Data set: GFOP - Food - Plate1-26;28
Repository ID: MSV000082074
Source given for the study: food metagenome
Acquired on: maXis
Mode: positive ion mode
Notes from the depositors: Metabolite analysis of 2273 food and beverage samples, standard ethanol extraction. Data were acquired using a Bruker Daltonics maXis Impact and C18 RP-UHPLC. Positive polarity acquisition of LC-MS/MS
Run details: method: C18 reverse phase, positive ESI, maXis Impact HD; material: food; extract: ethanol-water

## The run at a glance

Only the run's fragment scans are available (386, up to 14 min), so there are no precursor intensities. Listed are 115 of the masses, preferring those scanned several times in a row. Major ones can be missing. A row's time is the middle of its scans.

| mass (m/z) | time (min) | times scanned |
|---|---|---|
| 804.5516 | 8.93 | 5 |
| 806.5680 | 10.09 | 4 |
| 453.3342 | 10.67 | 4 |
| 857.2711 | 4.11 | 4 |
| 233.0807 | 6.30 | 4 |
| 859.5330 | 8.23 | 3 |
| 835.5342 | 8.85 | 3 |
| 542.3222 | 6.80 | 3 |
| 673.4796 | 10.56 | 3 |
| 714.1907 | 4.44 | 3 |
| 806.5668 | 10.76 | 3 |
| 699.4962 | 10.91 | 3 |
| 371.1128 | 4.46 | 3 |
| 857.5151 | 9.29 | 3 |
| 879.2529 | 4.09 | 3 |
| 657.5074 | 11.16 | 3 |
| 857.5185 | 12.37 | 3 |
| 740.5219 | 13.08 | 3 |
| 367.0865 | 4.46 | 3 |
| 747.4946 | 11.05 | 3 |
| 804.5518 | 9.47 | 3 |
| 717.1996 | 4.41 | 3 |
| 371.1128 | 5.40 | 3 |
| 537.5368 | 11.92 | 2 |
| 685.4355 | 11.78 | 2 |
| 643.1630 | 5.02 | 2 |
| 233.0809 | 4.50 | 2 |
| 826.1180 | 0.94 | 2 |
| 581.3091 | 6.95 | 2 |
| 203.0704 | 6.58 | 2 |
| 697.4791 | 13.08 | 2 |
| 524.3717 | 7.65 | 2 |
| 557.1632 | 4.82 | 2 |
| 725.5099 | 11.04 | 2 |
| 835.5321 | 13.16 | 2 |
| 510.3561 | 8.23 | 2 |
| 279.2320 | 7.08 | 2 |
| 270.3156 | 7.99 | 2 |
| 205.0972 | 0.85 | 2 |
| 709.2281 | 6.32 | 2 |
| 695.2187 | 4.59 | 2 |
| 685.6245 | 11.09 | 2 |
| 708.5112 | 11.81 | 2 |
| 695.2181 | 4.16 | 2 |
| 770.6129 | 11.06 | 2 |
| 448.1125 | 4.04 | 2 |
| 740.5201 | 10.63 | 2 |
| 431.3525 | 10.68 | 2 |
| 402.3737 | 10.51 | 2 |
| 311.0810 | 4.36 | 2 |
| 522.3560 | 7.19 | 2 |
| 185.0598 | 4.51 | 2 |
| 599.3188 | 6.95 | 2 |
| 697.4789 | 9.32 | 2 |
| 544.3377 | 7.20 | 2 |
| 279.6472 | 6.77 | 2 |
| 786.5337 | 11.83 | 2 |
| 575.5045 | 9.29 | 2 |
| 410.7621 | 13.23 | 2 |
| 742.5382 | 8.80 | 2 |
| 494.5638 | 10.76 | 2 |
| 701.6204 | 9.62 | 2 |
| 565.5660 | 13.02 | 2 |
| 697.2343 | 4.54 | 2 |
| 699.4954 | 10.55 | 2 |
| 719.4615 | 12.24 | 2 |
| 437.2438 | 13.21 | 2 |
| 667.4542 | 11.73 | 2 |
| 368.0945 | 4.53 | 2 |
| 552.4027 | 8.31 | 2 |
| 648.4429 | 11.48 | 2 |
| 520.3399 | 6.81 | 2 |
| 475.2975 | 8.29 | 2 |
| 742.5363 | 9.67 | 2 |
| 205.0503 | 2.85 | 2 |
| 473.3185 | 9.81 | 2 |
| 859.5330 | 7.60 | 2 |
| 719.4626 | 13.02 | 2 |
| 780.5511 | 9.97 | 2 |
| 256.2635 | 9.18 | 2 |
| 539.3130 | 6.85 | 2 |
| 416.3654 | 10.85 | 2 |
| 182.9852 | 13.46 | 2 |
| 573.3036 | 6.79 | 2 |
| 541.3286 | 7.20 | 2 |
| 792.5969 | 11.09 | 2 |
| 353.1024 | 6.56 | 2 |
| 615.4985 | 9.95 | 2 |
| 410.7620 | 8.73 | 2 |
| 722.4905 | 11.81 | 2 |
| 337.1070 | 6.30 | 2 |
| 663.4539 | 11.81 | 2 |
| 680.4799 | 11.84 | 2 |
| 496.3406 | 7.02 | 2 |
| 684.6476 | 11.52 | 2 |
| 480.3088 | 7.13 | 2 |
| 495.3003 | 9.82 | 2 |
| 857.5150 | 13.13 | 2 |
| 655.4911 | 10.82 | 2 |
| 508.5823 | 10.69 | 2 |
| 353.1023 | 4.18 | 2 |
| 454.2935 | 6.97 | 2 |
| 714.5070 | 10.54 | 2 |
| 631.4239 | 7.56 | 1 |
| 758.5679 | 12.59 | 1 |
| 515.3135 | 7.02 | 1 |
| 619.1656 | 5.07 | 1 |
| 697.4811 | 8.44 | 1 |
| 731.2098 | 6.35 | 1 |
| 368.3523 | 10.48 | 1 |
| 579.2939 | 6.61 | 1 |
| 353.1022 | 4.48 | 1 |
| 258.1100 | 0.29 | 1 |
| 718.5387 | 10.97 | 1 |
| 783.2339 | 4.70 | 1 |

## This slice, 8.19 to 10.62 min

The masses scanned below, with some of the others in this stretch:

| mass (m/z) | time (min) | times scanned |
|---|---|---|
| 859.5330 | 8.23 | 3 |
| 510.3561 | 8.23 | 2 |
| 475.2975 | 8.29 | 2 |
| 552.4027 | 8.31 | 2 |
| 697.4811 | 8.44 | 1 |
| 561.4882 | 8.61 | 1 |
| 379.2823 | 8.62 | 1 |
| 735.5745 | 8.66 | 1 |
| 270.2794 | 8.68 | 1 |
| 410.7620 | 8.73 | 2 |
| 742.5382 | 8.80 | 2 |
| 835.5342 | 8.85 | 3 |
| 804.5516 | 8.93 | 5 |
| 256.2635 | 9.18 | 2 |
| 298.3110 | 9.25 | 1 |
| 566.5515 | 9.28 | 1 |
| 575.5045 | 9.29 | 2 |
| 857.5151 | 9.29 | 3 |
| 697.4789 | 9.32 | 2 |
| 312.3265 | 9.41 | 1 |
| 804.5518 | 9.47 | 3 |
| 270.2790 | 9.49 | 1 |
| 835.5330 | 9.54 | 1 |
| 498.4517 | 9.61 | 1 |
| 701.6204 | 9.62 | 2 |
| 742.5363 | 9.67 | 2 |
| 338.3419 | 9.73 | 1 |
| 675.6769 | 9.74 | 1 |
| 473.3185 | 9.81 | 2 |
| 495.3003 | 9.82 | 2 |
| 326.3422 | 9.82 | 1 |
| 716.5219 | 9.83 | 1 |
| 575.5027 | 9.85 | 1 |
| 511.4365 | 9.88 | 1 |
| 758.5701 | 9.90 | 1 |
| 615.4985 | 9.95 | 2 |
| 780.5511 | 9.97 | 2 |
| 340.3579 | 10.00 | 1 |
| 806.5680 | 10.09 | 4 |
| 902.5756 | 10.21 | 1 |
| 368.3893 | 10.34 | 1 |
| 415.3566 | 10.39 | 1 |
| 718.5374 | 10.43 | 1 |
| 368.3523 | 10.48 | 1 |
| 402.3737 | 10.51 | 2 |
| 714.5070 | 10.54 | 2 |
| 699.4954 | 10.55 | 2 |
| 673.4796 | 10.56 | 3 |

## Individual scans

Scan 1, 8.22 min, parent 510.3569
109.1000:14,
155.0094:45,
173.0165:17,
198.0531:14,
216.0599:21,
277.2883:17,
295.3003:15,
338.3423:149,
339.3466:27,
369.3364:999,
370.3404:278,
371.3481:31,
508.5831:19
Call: lysophosphatidylethanolamine; LPE 20:0; C25H52NO7P; [M+H]+. Branching and the place of the chain on the backbone are not determined.
Annotated peaks:
369.3364 = C23H45O3+
338.3423 = C22H44NO+

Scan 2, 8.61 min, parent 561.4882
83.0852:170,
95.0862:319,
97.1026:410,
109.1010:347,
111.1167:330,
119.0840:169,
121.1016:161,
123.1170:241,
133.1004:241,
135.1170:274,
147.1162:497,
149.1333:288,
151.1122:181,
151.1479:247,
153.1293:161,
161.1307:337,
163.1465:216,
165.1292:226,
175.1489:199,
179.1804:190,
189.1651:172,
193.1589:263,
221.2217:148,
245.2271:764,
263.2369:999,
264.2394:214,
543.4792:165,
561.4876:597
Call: The ion is C36H65O4+. (p = 1.00). Class: Fatty Acyls.
Annotated peaks:
561.4876 = C36H65O4+ (precursor)
543.4792 = C36H63O3+ (H2O lost)
263.2369 = C18H31O+
245.2271 = C18H29+
193.1589 = C13H21O+
179.1804 = C13H23+
175.1489 = C13H19+
151.1479 = C11H19+
151.1122 = C10H15O+
149.1333 = C11H17+
147.1162 = C11H15+
135.1170 = C10H15+
133.1004 = C10H13+
123.1170 = C9H15+
121.1016 = C9H13+
111.1167 = C8H15+
109.1010 = C8H13+
95.0862 = C7H11+
83.0852 = C6H11+

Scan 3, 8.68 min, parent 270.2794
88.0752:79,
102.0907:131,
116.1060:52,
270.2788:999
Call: C17H36NO+; most likely C17H35NO as [M+H]+. No structure assigned. (p = 1.00). Class: Fatty Acyls.
Annotated peaks:
270.2788 = C17H36NO+ (precursor)
116.1060 = C6H14NO+
102.0907 = C5H12NO+
88.0752 = C4H10NO+

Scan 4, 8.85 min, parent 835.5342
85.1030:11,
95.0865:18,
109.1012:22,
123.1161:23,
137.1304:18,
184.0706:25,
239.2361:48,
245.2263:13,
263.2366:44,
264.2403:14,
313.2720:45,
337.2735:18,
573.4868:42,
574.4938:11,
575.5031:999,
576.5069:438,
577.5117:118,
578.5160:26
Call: Tentatively the lipid PI 34:2 (C43H79O13P, [M+H]+). (p = 0.64).
Annotated peaks:
575.5031 = C37H67O4+
573.4868 = C37H65O4+
263.2366 = C18H31O+
239.2361 = C16H31O+

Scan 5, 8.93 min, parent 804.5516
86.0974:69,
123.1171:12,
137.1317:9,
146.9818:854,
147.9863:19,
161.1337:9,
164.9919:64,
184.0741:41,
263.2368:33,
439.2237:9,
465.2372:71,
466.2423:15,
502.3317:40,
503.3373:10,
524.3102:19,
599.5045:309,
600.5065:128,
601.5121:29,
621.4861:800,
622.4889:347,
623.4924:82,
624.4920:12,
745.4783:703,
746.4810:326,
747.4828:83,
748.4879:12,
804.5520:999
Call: Tentatively the lipid PC 36:4 (C44H80NO8P, [M+Na]+). (p = 0.60).
Annotated peaks:
804.5520 = C44H80NNaO8P+ (precursor)
745.4783 = C41H71NaO8P+ (C3H9N lost)
599.5045 = C39H67O4+
465.2372 = C23H39NaO6P+
164.9919 = C2H7NaO5P+
146.9818 = C2H5NaO4P+
86.0974 = C5H12N+

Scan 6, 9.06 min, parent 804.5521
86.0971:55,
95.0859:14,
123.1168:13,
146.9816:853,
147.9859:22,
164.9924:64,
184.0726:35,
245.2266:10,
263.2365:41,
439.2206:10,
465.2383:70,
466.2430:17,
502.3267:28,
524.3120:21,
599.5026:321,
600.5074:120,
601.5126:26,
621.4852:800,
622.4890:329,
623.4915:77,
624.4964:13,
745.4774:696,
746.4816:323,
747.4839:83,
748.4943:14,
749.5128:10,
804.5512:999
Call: Tentatively the lipid PC 36:4 (C44H80NO8P, [M+Na]+). (p = 0.60).
Annotated peaks:
804.5512 = C44H80NNaO8P+ (precursor)
745.4774 = C41H71NaO8P+ (C3H9N lost)
465.2383 = C23H39NaO6P+
263.2365 = C18H31O+
164.9924 = C2H7NaO5P+
146.9816 = C2H5NaO4P+
86.0971 = C5H12N+

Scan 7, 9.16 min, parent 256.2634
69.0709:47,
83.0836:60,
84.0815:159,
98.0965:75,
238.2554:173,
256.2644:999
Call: C16H34NO+; most likely C16H33NO as [M+H]+. No structure assigned. This scan alone may not settle the call. (p = 0.78).
Annotated peaks:
256.2644 = C16H34NO+ (precursor)
98.0965 = C6H12N+
84.0815 = C5H10N+
69.0709 = C5H9+

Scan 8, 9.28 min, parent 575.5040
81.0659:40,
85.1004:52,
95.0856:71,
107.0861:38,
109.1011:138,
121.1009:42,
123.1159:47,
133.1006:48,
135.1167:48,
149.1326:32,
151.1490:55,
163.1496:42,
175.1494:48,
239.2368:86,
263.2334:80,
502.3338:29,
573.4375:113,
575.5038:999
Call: Best ion formula, uncertain: C37H67O4+. This spectrum alone may not be enough to confirm it. (p = 0.74).
Annotated peaks:
575.5038 = C37H67O4+ (precursor)
239.2368 = C16H31O+
151.1490 = C11H19+
149.1326 = C11H17+
135.1167 = C10H15+
133.1006 = C10H13+
123.1159 = C9H15+
121.1009 = C9H13+
109.1011 = C8H13+
107.0861 = C8H11+
95.0856 = C7H11+
85.1004 = C6H13+

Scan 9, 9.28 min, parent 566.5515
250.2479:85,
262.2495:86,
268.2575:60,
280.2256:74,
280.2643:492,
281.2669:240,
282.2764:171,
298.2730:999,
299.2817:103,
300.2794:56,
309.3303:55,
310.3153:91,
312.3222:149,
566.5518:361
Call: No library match. Ranked ion formulas (unconfirmed): C36H72NO3+ 0.58. The first would be C36H71NO3 as [M+H]+. Assuming C36H72NO3+: peaks explained: 298.2730 C18H36NO2+, 280.2643 C18H34NO+.

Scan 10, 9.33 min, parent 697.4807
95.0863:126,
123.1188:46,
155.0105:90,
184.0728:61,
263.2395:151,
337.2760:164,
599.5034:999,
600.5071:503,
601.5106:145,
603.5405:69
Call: C39H70O8P+; most likely C39H69O8P as [M+H]+. No structure assigned. (p = 0.90). Class: Glycerophospholipids. This scan alone may not settle the call.
Annotated peaks:
599.5034 = C39H67O4+ (H3PO4 lost)
155.0105 = C3H8O5P+
95.0863 = C7H11+

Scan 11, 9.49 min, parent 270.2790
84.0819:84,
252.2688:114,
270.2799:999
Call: C17H36NO+; most likely C17H35NO as [M+H]+. No structure assigned. (p = 0.93).
Annotated peaks:
270.2799 = C17H36NO+ (precursor)
252.2688 = C17H34N+ (H2O lost)

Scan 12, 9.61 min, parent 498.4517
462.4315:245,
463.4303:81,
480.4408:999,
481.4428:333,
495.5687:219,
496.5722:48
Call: The ion is C30H60NO4+. (p = 0.98).
Annotated peaks:
480.4408 = C30H58NO3+ (H2O lost)
462.4315 = C30H56NO2+ (2 H2O lost)

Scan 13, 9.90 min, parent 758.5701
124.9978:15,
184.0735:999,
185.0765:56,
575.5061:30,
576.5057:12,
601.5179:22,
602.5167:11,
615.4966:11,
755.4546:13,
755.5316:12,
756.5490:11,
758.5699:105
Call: Level 3: PC 34:2 | C42H80NO8P | [M+H]+.
Annotated peaks:
758.5699 = C42H81NO8P+ (precursor)
184.0735 = C5H15NO4P+

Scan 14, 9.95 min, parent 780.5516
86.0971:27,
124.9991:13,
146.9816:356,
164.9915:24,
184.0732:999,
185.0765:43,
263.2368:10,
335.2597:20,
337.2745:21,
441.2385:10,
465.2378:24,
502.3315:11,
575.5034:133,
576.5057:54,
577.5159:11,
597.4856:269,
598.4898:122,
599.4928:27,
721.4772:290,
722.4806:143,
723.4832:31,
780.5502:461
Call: Comes out with scan 13, and together they fit one molecule, C42H80NO8P, as [M+H]+ there and [M+Na]+ here. That would make the ion C42H80NNaO8P+.
Annotated peaks:
780.5502 = C42H80NNaO8P+ (precursor)
721.4772 = C39H71NaO8P+ (C3H9N lost)
146.9816 = C2H5NaO4P+

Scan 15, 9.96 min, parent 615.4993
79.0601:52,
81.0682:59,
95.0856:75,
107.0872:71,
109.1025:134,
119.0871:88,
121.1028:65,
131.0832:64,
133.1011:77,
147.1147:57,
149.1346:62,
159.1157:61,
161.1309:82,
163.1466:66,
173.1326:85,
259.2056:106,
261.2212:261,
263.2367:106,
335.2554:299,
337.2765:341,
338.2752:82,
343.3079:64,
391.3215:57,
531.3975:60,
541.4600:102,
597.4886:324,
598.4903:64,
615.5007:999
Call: The ion is C39H67O5+. This scan alone may not settle the call.

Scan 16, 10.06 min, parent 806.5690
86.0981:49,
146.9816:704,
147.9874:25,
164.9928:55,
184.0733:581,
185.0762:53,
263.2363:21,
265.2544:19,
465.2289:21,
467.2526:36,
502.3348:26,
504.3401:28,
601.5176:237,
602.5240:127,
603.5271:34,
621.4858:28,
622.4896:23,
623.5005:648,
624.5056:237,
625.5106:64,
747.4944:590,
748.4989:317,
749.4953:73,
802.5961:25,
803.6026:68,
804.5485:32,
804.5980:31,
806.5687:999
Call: The ion is C46H81NO8P+. (p = 0.95). Class: Glycerophospholipids.
Annotated peaks:
806.5687 = C46H81NO8P+ (precursor)
747.4944 = C43H72O8P+ (C3H9N lost)
623.5005 = C34H72O7P+
601.5176 = C39H69O4+
184.0733 = C5H15NO4P+

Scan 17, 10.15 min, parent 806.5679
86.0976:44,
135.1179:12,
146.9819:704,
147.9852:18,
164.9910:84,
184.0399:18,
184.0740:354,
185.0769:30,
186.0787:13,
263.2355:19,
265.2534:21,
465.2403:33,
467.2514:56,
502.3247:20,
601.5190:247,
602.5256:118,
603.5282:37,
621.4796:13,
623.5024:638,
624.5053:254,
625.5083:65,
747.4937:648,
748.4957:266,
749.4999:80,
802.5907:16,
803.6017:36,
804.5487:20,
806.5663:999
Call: Best ion formula, uncertain: C44H82NNaO8P+. (p = 0.74). Class: Glycerophospholipids.
Annotated peaks:
806.5663 = C44H82NNaO8P+ (precursor)
747.4937 = C41H73NaO8P+ (C3H9N lost)
146.9819 = C2H5NaO4P+

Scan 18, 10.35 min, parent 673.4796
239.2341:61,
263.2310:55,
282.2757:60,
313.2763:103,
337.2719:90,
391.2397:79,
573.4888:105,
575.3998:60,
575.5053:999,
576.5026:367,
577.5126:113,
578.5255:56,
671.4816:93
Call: Tentatively CCCCCCC=CCCCCCCCC(=O)OCC(COP(=O)(O)OCC)OC(=O)CCCCCCCC=CCCCCCC or a related isomer (C37H69O8P, [M+H]+). This scan alone may not settle the call. (p = 0.51).
Annotated peaks:
575.5053 = C37H67O4+ (H3PO4 lost)
573.4888 = C37H65O4+

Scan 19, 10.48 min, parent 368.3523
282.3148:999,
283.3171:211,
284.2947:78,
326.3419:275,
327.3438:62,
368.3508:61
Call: The ion is C23H46NO2+. (p = 0.99).
Annotated peaks:
368.3508 = C23H46NO2+ (precursor)
326.3419 = C21H44NO+ (C2H2O lost)
284.2947 = C18H38NO+ (C5H8O lost)
282.3148 = C19H40N+ (C4H6O2 lost)

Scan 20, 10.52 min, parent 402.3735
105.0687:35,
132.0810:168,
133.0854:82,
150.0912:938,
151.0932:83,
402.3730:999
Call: C27H48NO+; most likely C27H47NO as [M+H]+. No structure assigned. (p = 0.78).
Annotated peaks:
402.3730 = C27H48NO+ (precursor)
150.0912 = C9H12NO+
132.0810 = C9H10N+
Candidates for C27H47NO [M+H]+, with the chance of each:
N-octadecyl-3-phenylpropanamide, CCCCCCCCCCCCCCCCCCNC(=O)CCc1ccccc1 (0.18)
CCCCCCCCCCCCCCCCCCNC(=O)c1ccc(CC)cc1 (in silico) (0.11)
other (0.71)

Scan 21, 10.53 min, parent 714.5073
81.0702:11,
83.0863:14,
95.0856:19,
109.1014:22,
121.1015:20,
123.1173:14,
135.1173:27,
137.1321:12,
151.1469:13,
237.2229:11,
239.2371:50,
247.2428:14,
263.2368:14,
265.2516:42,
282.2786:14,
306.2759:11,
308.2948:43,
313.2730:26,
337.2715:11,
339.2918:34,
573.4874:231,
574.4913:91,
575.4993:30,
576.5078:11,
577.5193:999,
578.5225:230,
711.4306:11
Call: Best ion formula, uncertain: C39H73NO8P+. (p = 0.85).
Annotated peaks:
577.5193 = C37H69O4+
573.4874 = C37H65O4+
308.2948 = C20H38NO+
265.2516 = C18H33O+
239.2371 = C16H31O+

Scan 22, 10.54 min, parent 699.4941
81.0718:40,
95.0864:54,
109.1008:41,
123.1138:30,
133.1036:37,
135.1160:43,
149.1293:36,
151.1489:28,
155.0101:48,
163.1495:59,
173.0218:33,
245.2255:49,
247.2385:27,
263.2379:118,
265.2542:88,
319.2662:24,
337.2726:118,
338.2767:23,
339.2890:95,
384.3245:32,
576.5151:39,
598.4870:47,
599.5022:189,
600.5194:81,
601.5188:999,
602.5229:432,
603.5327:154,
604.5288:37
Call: Lipid PA 36:3 (C39H71O8P, [M+H]+); chains and positions are not fixed. (p = 0.96).
Annotated peaks:
603.5327 = C39H71O4+ (HO4P lost)
601.5188 = C39H69O4+ (H3PO4 lost)
599.5022 = C39H67O4+
339.2890 = C21H39O3+
337.2726 = C21H37O3+
263.2379 = C18H31O+
245.2255 = C18H29+
155.0101 = C3H8O5P+
135.1160 = C10H15+
109.1008 = C8H13+
95.0864 = C7H11+

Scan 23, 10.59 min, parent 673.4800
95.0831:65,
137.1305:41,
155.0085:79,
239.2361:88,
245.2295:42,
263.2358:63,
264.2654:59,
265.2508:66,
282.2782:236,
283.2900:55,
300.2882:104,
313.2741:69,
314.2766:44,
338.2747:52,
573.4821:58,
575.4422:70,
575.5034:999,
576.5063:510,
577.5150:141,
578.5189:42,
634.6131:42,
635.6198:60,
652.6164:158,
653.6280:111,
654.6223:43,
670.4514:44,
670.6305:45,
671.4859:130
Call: The ion is C37H70O8P+. This scan alone may not settle the call.

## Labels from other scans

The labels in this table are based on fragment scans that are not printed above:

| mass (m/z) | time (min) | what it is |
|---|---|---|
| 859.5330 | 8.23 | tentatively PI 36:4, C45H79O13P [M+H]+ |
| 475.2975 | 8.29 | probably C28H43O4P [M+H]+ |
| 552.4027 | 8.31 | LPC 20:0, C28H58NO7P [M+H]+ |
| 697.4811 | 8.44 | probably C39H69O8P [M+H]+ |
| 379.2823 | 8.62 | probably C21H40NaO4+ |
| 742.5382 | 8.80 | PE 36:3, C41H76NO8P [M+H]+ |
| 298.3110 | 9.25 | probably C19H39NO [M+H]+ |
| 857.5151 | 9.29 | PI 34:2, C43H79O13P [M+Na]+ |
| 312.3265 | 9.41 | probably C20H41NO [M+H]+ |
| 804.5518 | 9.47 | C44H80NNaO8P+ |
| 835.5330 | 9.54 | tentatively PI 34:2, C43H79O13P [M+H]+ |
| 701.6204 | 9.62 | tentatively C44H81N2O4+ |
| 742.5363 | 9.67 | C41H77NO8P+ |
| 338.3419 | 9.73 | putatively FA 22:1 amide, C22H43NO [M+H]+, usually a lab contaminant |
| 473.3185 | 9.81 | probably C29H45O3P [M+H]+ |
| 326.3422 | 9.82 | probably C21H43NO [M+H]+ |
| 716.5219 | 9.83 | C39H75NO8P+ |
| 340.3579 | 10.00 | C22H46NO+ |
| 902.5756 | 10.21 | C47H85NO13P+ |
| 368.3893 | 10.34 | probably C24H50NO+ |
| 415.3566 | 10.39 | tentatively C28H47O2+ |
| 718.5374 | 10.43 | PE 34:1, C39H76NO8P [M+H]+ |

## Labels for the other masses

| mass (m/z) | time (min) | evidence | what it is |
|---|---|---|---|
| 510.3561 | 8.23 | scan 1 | LPE 20:0, C25H52NO7P [M+H]+ |
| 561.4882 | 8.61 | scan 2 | C36H65O4+ |
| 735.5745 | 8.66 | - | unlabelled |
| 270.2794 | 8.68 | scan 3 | probably C17H35NO [M+H]+ |
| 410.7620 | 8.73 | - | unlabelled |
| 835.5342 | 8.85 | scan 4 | tentatively PI 34:2, C43H79O13P [M+H]+ |
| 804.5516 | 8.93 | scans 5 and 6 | tentatively PC 36:4, C44H80NO8P [M+Na]+ |
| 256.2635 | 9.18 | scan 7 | probably C16H33NO [M+H]+ |
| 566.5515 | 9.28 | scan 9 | unlabelled |
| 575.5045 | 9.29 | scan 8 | tentatively C37H67O4+ |
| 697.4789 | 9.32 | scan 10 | probably C39H69O8P [M+H]+ |
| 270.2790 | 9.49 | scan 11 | probably C17H35NO [M+H]+ |
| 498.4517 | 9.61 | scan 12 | C30H60NO4+ |
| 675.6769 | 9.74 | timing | probably [2M+H]+ of the molecule that gives 338.3419 (putatively FA 22:1 amide), usually a lab contaminant |
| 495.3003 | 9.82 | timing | probably [M+Na]+ of the molecule that gives 473.3185 (C29H45O3P) |
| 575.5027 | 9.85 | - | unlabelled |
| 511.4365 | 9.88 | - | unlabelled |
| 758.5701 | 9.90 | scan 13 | PC 34:2, C42H80NO8P [M+H]+ |
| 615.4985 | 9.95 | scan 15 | probably C39H67O5+ |
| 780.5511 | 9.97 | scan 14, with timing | probably [M+Na]+ of the molecule that gives 758.5701 (PC 34:2) |
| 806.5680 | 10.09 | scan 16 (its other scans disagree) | C46H81NO8P+ |
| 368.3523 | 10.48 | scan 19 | C23H46NO2+ |
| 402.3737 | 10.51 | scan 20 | probably C27H47NO [M+H]+ |
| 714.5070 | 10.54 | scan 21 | tentatively C39H73NO8P+ |
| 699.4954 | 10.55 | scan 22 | PA 36:3, C39H71O8P [M+H]+ |
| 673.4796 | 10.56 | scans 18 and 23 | tentatively CCCCCCC=CCCCCCCCC(=O)OCC(COP(=O)(O)OCC)OC(=O)CCCCCCCC=CCCCCCC or an isomer, C37H69O8P [M+H]+ |

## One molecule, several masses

- At 9.73 min, 2 masses probably come from one molecule, putatively FA 22:1 amide (C22H43NO), usually a lab contaminant: 338.3419 [M+H]+ and 675.6769 [2M+H]+.
- At 9.81 min, 2 masses probably come from one molecule, C29H45O3P: 473.3185 [M+H]+ and 495.3003 [M+Na]+.
- At 9.90 min, 2 masses probably come from one molecule, PC 34:2 (C42H80NO8P): 758.5701 [M+H]+ and 780.5511 [M+Na]+.